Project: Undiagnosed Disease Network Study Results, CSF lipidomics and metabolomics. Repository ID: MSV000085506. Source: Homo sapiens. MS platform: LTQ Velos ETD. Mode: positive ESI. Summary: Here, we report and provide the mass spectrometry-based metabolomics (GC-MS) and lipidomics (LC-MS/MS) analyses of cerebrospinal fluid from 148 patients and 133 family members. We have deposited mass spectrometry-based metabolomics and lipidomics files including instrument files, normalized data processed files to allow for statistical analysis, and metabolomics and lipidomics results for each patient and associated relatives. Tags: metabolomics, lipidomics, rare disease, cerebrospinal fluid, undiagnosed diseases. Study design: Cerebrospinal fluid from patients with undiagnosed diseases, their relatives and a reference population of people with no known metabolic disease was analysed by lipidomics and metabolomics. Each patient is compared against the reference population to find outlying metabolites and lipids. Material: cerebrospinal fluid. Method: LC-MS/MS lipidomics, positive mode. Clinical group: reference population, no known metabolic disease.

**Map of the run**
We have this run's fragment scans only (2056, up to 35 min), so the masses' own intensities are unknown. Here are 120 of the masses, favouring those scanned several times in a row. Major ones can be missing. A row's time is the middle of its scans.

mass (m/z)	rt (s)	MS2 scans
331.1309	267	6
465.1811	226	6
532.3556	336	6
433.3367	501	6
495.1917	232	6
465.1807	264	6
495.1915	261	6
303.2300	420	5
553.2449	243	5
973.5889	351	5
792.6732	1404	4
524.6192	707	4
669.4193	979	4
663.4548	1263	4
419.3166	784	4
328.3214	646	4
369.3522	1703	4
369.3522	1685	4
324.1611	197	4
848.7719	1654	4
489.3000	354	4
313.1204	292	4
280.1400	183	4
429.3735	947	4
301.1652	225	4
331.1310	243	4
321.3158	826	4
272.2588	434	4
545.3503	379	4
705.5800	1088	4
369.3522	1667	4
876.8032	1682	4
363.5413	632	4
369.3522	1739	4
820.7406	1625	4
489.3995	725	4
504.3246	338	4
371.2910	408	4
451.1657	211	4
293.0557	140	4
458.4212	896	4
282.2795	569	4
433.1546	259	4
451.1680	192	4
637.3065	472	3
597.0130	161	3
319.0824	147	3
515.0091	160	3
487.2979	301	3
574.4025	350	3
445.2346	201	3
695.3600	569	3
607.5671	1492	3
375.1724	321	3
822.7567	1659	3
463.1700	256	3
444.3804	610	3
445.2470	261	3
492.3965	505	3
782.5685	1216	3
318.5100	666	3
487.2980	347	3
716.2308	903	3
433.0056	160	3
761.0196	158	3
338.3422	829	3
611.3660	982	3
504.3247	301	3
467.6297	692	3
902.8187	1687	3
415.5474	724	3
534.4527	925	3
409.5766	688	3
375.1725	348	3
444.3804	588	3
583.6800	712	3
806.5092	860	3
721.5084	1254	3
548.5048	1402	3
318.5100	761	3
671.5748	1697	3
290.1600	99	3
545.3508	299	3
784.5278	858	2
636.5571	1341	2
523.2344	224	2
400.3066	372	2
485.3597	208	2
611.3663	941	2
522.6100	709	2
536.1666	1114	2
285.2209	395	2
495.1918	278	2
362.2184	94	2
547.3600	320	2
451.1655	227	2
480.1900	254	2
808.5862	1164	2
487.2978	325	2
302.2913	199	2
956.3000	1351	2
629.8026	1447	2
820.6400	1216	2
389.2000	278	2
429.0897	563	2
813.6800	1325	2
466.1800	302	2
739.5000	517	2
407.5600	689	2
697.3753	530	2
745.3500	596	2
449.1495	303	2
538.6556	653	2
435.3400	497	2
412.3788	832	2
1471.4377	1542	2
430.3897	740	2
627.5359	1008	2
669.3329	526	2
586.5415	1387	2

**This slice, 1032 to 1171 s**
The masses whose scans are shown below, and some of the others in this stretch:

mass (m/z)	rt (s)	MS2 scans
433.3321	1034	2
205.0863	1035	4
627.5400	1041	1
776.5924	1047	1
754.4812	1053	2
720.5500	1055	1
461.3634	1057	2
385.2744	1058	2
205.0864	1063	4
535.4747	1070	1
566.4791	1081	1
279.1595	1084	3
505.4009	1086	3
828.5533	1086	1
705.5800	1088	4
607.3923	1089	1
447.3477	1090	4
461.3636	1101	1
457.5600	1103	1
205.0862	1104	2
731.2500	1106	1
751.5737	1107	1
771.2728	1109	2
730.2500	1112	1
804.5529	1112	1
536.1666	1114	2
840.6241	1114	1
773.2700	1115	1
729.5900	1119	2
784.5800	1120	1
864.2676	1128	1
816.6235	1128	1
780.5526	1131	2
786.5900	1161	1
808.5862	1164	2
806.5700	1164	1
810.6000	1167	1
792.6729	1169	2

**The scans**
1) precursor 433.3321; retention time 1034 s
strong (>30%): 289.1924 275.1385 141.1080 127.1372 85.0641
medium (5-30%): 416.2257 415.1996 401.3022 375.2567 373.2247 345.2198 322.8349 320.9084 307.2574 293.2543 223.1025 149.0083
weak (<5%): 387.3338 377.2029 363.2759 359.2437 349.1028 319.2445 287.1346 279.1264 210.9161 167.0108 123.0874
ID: Tentative composition C27H45O4+. A better scan would help confirm this. Much of the strong signal is not assigned to this ion.

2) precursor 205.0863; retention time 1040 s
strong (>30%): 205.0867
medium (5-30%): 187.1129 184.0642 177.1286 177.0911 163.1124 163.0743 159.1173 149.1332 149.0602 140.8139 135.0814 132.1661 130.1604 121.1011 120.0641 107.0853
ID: Tentative composition C12H13O3+. A better scan would help confirm this.

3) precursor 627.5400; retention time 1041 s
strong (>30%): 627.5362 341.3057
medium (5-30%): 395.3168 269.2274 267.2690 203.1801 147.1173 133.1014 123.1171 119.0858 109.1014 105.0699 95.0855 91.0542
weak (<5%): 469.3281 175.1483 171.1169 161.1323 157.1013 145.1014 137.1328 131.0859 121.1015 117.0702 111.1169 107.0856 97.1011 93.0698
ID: Small ions: 147.1173 C11H15+, 133.1014 C10H13+, 123.1171 C9H15+, 119.0858 C9H11+, 109.1014 C8H13+, 105.0699 C8H9+, 95.0855 C7H11+, 91.0542 C7H7+. No confident formula. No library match.

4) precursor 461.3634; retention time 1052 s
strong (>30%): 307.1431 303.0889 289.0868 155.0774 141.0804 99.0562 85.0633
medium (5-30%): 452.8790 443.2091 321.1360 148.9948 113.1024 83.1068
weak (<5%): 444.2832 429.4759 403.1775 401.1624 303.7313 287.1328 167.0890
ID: The ion is C29H49O4+. A better scan would help confirm this. Much of the strong signal is not assigned to this ion.

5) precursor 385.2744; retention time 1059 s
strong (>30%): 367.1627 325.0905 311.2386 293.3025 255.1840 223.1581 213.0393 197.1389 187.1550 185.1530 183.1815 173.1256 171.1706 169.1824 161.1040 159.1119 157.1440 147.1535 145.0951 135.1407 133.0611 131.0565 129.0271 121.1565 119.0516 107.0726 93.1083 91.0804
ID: Tentative composition C25H37O3+.

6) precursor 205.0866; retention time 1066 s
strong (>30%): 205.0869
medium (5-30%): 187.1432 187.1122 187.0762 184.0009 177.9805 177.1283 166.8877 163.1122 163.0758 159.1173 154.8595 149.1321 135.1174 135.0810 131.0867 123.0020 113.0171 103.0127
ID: Tentative composition C12H13O3+. A better scan would help confirm this.

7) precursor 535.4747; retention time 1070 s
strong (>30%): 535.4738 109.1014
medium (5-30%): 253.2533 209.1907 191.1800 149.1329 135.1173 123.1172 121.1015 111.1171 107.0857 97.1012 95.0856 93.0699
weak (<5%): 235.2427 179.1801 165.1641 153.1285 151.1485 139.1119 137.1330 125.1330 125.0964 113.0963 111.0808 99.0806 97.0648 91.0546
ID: Tentative composition C34H63O4+.
Peak assignments: 93.0699: C7H9+ | 95.0856: C7H11+ | 97.0648: C6H9O+ | 97.1012: C7H13+ | 107.0857: C8H11+ | 109.1014: C8H13+ | 111.0808: C7H11O+ | 111.1171: C8H15+ | 121.1015: C9H13+ | 123.1172: C9H15+ | 125.1330: C9H17+ | 135.1173: C10H15+ | 137.1330: C10H17+ | 149.1329: C11H17+ | 151.1485: C11H19+ | 153.1285: C10H17O+ | 191.1800: C14H23+ | 209.1907: C14H25O+ | 235.2427: C17H31+ | 253.2533: C17H33O+ | 535.4738: precursor

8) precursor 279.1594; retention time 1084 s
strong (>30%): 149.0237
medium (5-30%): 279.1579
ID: Likely formula C16H22O4 ([M+H]+, ion C16H23O4+). Confidence 0.89.
Peak assignments: 149.0237: C8H5O3+ | 279.1579: precursor
Candidates for C16H22O4 [M+H]+, with the chance of each: Dibutyl phthalate, CCCCOC(=O)c1ccccc1C(=O)OCCCC 0.30 | Diisobutyl phthalate, CC(C)COC(=O)c1ccccc1C(=O)OCC(C)C 0.08 | Octyl hydrogen phthalate, CCCCCCCCOC(=O)c1ccccc1C(=O)O 0.07 | none of these 0.55

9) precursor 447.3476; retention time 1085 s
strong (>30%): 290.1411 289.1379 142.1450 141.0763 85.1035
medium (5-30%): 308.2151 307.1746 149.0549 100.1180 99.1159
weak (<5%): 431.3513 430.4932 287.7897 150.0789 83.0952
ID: Likely formula C28H46O4 ([M+H]+, ion C28H47O4+). Much of the strong signal is not assigned to this ion.

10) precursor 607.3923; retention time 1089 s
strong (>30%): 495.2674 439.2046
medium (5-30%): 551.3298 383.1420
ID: Likely formula C38H55O4P ([M+H]+, ion C38H56O4P+). Confidence 0.88. Likely class: Organic phosphoric acids and derivatives.
Peak assignments: 383.1420: C22H24O4P+ | 439.2046: C26H32O4P+ | 495.2674: C30H40O4P+ | 551.3298: C34H48O4P+
Candidates for C38H55O4P [M+H]+, with the chance of each: CC(C)(C)c1ccc(OP(=O)(Oc2ccc(C(C)(C)C)cc2C(C)(C)C)Oc2ccc(C(C)(C)C)cc2C(C)(C)C)cc1 (in silico) 0.16 | (2-tert-butylphenyl) bis(2,4-ditert-butylphenyl) phosphate, CC(C)(C)c1ccc(OP(=O)(Oc2ccccc2C(C)(C)C)Oc2ccc(C(C)(C)C)cc2C(C)(C)C)c(C(C)(C)C)c1 0.04 | none of these 0.80

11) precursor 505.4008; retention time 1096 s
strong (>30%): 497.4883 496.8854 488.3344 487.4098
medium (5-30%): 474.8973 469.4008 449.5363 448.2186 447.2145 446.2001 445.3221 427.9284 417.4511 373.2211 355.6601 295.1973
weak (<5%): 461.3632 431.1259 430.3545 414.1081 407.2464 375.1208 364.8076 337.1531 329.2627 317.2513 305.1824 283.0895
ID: Tentative composition C30H53N2O4+. A better scan would help confirm this.

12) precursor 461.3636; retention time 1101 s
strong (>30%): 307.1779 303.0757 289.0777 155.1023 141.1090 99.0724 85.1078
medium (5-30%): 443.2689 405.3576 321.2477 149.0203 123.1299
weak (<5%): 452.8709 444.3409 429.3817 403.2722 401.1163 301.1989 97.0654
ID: The ion is C29H49O4+. A better scan would help confirm this. Much of the strong signal is not assigned to this ion.

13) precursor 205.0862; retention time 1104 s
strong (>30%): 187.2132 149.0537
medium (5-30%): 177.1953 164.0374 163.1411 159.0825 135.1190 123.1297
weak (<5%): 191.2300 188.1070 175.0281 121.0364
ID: Tentative composition C12H13O3+. A better scan would help confirm this. Much of the strong signal is not assigned to this ion.

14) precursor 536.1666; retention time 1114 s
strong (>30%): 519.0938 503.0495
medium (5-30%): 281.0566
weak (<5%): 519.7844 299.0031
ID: Likely siloxane background ion. A better scan would help confirm this. Confidence 0.93.

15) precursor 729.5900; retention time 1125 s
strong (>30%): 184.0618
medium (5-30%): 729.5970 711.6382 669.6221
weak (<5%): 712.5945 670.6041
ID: Tentative composition C41H82N2O6P+. A better scan would help confirm this.

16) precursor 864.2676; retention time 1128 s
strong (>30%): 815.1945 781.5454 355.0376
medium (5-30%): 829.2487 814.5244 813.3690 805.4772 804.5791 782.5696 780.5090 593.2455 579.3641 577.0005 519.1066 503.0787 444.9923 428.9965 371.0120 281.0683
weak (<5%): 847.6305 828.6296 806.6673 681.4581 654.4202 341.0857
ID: Likely siloxane background ion. A better scan would help confirm this. Confidence 0.93.

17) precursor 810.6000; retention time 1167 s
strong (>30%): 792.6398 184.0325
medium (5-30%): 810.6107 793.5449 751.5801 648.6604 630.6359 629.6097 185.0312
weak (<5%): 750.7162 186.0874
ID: A weak lead: PC 38:4, C46H84NO8P, [M+H]+. A better scan would help confirm this. Confidence 0.64.
Peak assignments: 629.6097: C39H81O5+ | 810.6107: precursor

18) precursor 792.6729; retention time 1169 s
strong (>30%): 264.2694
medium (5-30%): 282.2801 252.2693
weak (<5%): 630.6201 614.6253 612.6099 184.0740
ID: Likely formula C48H91NO8 ([M+H-H2O]+, ion C48H90NO7+). Confidence 0.99. Likely class: Sphingolipids.
Peak assignments: 252.2693: C17H34N+ | 264.2694: C18H34N+ | 282.2801: C18H36NO+ | 614.6253: C42H80NO+

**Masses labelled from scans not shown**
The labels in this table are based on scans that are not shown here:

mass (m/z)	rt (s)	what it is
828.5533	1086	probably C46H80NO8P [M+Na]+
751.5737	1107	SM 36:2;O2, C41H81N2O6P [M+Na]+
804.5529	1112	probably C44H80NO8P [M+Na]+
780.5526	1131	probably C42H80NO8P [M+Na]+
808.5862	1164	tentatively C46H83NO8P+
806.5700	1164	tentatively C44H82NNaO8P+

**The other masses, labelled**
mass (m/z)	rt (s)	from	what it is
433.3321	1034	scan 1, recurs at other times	tentatively C27H45O4+ (the spectrum may be mixed) (perhaps background, or a peak's tail)
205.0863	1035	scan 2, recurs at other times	tentatively C12H13O3+ (perhaps background, or a peak's tail)
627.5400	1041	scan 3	unknown
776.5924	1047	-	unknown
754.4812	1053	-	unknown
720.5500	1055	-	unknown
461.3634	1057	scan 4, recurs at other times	probably C29H49O4+ (the spectrum may be mixed) (perhaps background, or a peak's tail)
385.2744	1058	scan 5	tentatively C25H37O3+
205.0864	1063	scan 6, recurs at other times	tentatively C12H13O3+ (perhaps background, or a peak's tail)
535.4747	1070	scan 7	tentatively C34H63O4+
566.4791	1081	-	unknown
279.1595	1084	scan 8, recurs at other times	probably C16H22O4 [M+H]+ (perhaps background, or a peak's tail)
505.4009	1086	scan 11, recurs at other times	tentatively C30H53N2O4+ (perhaps background, or a peak's tail)
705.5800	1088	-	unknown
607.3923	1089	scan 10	probably C38H55O4P [M+H]+
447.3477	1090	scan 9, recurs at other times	probably C28H46O4 [M+H]+ (the spectrum may be mixed) (perhaps background, or a peak's tail)
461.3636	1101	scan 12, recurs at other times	probably C29H49O4+ (the spectrum may be mixed) (perhaps background, or a peak's tail)
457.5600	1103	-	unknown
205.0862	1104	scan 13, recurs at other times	tentatively C12H13O3+ (the spectrum may be mixed) (perhaps background, or a peak's tail)
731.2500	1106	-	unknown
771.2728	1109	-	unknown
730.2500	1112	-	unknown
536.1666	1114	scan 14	probably a siloxane background ion
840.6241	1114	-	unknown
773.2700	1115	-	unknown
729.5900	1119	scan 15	tentatively C41H82N2O6P+
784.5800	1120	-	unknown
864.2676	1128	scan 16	probably a siloxane background ion
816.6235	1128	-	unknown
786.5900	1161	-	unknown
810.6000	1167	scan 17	tentatively PC 38:4, C46H84NO8P [M+H]+
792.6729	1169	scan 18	probably C48H91NO8 [M+H-H2O]+